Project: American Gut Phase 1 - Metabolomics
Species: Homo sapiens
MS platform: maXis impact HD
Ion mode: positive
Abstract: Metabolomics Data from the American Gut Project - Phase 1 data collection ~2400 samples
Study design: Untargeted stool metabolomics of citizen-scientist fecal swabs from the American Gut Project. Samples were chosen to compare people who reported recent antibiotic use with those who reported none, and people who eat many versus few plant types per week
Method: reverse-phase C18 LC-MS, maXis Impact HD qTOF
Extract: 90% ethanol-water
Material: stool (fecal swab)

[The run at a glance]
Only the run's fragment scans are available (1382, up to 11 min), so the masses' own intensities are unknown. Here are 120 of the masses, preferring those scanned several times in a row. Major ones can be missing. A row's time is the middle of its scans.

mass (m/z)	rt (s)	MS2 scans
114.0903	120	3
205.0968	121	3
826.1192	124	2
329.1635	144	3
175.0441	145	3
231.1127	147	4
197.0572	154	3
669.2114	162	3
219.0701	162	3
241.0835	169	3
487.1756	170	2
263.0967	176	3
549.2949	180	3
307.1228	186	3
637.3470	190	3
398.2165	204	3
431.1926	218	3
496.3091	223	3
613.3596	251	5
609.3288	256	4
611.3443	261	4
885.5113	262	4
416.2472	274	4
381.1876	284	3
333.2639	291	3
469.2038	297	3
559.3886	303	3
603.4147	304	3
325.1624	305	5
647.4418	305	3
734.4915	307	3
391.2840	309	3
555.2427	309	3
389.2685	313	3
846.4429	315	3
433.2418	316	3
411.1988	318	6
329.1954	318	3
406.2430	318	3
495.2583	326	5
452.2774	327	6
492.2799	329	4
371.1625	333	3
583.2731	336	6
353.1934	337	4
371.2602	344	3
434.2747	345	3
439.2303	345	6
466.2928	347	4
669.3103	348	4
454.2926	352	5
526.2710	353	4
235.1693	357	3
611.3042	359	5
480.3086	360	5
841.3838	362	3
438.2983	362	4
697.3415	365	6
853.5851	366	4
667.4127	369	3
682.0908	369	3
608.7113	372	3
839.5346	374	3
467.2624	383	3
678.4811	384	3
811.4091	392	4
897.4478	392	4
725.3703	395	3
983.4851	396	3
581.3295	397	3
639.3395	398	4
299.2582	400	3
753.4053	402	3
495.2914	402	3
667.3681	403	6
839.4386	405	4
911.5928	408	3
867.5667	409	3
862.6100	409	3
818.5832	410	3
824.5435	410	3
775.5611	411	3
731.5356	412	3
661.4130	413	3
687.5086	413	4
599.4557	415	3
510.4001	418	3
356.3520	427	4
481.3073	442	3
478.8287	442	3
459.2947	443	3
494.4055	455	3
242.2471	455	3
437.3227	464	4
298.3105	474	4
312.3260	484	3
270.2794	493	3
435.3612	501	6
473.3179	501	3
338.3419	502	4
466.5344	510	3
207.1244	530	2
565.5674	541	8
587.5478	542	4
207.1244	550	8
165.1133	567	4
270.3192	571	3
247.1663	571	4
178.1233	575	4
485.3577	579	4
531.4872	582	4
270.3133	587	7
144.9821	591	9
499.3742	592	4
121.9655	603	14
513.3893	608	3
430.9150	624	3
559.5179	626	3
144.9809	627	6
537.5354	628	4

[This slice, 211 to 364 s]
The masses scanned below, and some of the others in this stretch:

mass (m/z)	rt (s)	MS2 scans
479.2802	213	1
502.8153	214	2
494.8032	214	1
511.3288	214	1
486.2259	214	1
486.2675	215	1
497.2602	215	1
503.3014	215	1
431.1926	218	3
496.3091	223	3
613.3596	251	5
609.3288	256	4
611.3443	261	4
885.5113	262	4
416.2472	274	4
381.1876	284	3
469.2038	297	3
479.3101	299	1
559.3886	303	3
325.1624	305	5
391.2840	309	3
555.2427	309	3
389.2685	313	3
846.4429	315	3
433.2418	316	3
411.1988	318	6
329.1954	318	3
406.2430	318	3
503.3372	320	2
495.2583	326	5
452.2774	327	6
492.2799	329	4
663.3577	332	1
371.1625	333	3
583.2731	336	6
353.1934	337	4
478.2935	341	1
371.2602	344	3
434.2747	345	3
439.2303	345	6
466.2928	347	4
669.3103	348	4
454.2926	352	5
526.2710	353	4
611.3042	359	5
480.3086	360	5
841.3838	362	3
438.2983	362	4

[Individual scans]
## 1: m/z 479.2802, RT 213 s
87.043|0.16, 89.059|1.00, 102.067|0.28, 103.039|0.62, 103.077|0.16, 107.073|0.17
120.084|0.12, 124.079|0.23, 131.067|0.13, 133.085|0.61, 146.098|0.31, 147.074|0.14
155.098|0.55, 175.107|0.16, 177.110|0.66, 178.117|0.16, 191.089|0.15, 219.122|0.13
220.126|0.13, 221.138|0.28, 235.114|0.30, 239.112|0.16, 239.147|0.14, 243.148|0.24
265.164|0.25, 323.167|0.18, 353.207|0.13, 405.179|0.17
Best ion formula, uncertain: C27H43O5S+. This ion alone may not settle the call.

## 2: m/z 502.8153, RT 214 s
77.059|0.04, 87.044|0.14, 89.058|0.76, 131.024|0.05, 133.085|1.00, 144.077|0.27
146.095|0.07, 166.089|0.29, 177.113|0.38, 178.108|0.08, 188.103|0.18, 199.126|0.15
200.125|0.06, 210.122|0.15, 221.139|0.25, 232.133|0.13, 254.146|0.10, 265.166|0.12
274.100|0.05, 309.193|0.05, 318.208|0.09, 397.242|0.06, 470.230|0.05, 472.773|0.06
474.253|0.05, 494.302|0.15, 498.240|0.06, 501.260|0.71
Fragments with one fitting formula: 146.095 C10H12N+, 87.044 C4H7O2+.

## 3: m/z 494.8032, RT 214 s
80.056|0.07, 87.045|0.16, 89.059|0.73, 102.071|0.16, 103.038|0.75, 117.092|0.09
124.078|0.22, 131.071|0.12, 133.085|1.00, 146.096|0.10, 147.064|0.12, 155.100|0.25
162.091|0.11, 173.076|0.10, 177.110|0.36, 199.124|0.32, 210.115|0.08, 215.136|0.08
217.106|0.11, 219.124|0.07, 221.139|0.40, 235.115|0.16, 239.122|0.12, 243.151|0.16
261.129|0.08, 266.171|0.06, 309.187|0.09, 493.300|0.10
Fragments with one fitting formula: 146.096 C10H12N+, 131.071 C6H11O3+, 103.038 C4H7O3+, 89.059 C4H9O2+. Often a marker: 89.059 (polyethylene glycol unit); isomers are possible.

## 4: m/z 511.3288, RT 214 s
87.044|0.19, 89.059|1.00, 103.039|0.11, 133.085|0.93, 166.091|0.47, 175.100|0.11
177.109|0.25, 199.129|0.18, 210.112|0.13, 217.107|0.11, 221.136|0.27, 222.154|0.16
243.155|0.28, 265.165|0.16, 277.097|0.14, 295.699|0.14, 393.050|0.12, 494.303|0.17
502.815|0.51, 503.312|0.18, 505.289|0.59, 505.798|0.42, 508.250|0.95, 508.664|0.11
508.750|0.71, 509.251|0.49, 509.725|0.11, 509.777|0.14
Best ion formula, uncertain: C28H47O8+. This scan alone may not settle the call. Much of the strong signal is not assigned to this ion.

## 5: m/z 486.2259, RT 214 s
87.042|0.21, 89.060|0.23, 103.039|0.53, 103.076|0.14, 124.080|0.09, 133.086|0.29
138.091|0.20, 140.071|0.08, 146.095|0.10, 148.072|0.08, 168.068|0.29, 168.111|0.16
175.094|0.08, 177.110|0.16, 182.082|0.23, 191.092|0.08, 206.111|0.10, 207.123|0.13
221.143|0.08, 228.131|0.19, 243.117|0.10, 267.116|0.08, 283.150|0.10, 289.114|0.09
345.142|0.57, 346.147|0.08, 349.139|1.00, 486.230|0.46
Fragments with one fitting formula: 140.071 C7H10NO2+, 103.039 C4H7O3+, 89.060 C4H9O2+. Often a marker: 89.060 (polyethylene glycol unit); isomers are possible.

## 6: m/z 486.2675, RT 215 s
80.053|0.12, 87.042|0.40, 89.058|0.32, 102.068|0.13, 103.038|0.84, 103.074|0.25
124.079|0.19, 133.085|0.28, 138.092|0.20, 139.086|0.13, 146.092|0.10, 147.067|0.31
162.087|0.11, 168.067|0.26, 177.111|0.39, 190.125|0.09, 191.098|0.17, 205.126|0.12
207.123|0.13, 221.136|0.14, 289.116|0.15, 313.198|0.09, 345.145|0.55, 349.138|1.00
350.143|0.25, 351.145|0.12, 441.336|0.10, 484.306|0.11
Fragments with one fitting formula: 146.092 C5H12N3O2+, 138.092 C8H12NO+, 103.038 C4H7O3+.

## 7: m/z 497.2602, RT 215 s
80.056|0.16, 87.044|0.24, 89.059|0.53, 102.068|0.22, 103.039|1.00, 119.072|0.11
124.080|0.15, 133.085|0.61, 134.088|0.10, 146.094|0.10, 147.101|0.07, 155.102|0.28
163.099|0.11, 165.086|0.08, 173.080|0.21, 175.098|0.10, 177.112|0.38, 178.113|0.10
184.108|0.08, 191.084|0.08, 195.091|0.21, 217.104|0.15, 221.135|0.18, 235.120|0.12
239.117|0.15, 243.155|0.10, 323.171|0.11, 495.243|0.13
Fragments with one fitting formula: 103.039 C4H7O3+, 89.059 C4H9O2+, 87.044 C4H7O2+. Often a marker: 89.059 (polyethylene glycol unit); isomers are possible.

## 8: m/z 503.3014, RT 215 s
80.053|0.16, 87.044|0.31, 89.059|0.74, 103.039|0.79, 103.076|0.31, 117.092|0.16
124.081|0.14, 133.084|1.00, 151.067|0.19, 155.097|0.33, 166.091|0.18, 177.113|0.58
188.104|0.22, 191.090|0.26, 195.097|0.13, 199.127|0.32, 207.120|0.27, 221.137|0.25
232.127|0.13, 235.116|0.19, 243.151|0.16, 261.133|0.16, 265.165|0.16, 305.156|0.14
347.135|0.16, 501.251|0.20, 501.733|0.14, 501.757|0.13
Fragments with one fitting formula: 103.039 C4H7O3+, 89.059 C4H9O2+, 87.044 C4H7O2+. Often a marker: 89.059 (polyethylene glycol unit); isomers are possible.

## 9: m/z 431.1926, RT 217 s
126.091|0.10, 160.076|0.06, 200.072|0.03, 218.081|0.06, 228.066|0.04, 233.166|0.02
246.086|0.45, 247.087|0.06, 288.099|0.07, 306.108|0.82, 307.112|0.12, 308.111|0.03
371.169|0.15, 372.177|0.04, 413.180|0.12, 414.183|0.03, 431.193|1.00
Ion C21H27N4O6+, likely [M+H]+ of C21H26N4O6; structure open. Estimated probability 0.71.
Assigned peaks: 126.091 = C7H12NO+; 160.076 = C10H10NO+; 218.081 = C12H12NO3+; 228.066 = C13H10NO3+; 246.086 = C12H12N3O3+; 306.108 = C14H16N3O5+; 371.169 = C19H23N4O4+ loss of C2H4O2; 413.180 = C21H25N4O5+ loss of H2O; 431.193 = precursor

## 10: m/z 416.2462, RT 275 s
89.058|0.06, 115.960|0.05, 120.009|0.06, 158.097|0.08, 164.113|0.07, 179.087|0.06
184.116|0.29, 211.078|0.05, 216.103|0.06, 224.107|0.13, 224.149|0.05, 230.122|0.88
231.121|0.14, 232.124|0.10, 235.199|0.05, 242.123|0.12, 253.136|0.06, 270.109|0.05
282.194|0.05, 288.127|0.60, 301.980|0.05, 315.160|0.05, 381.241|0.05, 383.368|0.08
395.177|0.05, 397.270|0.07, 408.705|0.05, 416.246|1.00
Fragments with one fitting formula: 158.097 C11H12N+.

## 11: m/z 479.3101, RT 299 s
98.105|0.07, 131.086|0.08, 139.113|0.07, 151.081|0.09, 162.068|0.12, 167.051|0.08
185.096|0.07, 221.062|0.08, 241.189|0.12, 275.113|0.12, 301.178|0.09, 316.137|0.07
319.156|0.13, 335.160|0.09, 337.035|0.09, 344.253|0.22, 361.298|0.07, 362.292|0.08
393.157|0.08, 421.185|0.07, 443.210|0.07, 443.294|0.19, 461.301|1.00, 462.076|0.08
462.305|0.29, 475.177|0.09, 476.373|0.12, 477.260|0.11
Best ion formula, uncertain: C26H43N2O6+. Estimated probability 0.57.
Candidates for C26H42N2O6 [M+H]+, with the chance of each: lysyl levuloglandin E2 adduct, CCCCCC(O)C=CC1=C(CC=CCCCC(=O)O)C(C)N(CCCCC(N)C(=O)O)C1=O: 15%; other: 85%
Assigned peaks: 185.096 = C13H13O+; 275.113 = C15H17NO4+•; 301.178 = C19H25O3+; 335.160 = C17H23N2O5+; 461.301 = C26H41N2O5+ loss of H2O

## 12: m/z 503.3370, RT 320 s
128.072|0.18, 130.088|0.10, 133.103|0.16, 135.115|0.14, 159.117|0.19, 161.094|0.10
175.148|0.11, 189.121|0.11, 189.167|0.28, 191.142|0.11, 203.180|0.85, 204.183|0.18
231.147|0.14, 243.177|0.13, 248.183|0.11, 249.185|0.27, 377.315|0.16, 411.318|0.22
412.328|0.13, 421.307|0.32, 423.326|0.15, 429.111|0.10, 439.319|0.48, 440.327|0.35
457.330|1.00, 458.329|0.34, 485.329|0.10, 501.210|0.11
The ion is C30H47O6+. Estimated probability 1.00.
Candidates for C30H46O6 [M+H]+, with the chance of each: Medicagenic acid, CC1(C)CCC2(C(=O)O)CCC3(C)C(=CCC4C5(C)CC(O)C(O)C(C)(C(=O)O)C5CCC43C)C2C1: 11%; CC1CCC2(C(=O)O)CCC3(C(=O)O)C(=CCC4C5(C)CC(O)C(O)C(C)(C)C5CCC43C)C2C1C: 4%; other: 85%
Assigned peaks: 159.117 = C12H15+; 175.148 = C13H19+; 191.142 = C13H19O+; 203.180 = C15H23+; 249.185 = C16H25O2+; 421.307 = C29H41O2+; 423.326 = C29H43O2+ loss of CH4O4; 439.319 = C29H43O3+ loss of CH2O2 + H2O; 440.327 = C29H44O3+•; 457.330 = C29H45O4+ loss of CH2O2

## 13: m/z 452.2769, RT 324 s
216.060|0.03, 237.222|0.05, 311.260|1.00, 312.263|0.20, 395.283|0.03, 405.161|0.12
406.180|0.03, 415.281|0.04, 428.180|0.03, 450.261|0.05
[M+H]+ of LPE 16:1, C21H42NO7P (rule-based lipid annotation).
Assigned peaks: 237.222 = C16H29O+

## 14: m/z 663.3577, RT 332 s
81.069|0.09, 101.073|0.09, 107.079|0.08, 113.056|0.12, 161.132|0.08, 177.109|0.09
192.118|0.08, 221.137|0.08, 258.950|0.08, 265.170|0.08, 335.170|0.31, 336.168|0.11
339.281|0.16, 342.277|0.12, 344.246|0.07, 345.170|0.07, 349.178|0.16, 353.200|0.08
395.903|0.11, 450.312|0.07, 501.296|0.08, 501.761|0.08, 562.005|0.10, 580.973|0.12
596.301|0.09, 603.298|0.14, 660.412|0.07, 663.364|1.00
Fragments with one fitting formula: 161.132 C12H17+.

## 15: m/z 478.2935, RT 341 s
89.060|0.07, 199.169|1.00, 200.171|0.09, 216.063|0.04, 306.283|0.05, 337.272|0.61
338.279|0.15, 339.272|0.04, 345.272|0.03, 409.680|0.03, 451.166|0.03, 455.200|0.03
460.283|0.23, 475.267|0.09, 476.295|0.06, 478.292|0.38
Level 3: LPE 18:2 | C23H44NO7P | [M+H]+. Double-bond position and branching are not determined.
Assigned peaks: 89.060 = C4H9O2+; 199.169 = C12H23O2+; 216.063 = C5H15NO6P+; 337.272 = C21H37O3+; 460.283 = C23H43NO6P+ loss of H2O; 478.292 = precursor

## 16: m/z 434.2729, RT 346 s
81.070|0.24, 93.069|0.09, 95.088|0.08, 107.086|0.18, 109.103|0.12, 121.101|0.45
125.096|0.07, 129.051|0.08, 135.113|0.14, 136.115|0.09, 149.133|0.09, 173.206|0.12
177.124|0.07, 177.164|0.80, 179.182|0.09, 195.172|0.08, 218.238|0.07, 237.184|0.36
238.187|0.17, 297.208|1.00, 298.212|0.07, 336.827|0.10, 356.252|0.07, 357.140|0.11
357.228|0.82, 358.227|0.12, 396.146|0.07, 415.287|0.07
The ion is C21H40NO8+. Estimated probability 1.00.
Assigned peaks: 81.070 = C6H9+; 93.069 = C7H9+; 121.101 = C9H13+; 125.096 = C8H13O+; 177.164 = C13H21+; 237.184 = C15H25O2+; 297.208 = C20H27NO+•; 357.228 = C19H33O6+ loss of C2H7NO2

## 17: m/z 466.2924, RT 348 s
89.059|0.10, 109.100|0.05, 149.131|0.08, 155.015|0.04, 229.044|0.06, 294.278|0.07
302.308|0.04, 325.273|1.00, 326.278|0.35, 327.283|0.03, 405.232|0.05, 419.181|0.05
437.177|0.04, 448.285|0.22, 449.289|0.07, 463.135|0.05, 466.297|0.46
Fragments are those of a lysophosphatidylethanolamine. Mass fits LPE 17:1, C22H44NO7P, as [M+H]+. Double-bond position and branching are not determined.
Assigned peaks: 89.059 = C4H9O2+; 109.100 = C8H13+; 294.278 = C19H36NO+; 325.273 = C20H37O3+; 466.297 = precursor

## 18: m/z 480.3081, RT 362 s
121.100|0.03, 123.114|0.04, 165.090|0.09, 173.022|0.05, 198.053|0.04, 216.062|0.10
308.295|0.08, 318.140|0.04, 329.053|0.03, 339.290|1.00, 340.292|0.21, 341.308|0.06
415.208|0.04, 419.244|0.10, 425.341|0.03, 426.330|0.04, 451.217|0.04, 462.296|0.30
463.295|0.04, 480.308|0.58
lysophosphatidylethanolamine; LPE 18:1; C23H46NO7P; [M+H]+. Double-bond position and branching are not determined.
Assigned peaks: 165.090 = C10H13O2+; 173.022 = C3H10O6P+; 216.062 = C5H15NO6P+; 308.295 = C20H38NO+; 339.290 = C21H39O3+; 462.296 = C23H45NO6P+ loss of H2O; 480.308 = precursor

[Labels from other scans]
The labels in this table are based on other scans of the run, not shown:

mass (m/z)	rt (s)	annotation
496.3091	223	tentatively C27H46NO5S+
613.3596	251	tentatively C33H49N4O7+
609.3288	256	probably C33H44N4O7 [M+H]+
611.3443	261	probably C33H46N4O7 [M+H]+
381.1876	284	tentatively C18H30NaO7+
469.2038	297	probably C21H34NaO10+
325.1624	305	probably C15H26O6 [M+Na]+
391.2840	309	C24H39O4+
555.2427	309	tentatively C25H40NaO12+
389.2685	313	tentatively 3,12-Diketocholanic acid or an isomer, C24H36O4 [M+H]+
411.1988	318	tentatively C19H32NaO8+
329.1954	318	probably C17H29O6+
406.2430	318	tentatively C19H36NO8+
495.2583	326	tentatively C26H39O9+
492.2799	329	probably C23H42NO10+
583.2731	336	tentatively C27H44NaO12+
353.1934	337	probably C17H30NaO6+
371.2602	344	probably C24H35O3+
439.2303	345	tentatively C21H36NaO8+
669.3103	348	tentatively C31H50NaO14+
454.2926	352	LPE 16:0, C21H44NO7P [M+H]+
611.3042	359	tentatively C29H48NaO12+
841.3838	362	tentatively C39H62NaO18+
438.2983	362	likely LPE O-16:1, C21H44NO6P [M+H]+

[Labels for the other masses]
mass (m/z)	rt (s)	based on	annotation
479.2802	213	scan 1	tentatively C27H43O5S+
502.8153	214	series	probably a PEG-type polymer or detergent, in a series 44.026 Da apart in neutral mass
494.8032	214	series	probably a PEG-type polymer or detergent, in a series 44.026 Da apart in neutral mass
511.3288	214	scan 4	tentatively C28H47O8+ (the spectrum may be mixed), in a PEG-type series, so probably a contaminant
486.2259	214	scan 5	not assigned
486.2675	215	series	probably a PEG-type polymer or detergent, in a series 44.026 Da apart in neutral mass
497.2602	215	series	probably a PEG-type polymer or detergent, in a series 44.026 Da apart in neutral mass
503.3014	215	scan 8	not assigned
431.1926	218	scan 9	probably C21H26N4O6 [M+H]+
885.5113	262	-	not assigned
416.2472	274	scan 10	not assigned
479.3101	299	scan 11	tentatively C26H43N2O6+
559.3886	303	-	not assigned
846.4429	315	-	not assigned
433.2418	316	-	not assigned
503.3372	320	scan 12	C30H47O6+
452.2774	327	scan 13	LPE 16:1, C21H42NO7P [M+H]+
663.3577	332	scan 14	not assigned
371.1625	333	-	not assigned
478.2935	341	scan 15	LPE 18:2, C23H44NO7P [M+H]+
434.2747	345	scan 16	C21H40NO8+
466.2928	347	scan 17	LPE 17:1, C22H44NO7P [M+H]+
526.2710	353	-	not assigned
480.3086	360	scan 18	LPE 18:1, C23H46NO7P [M+H]+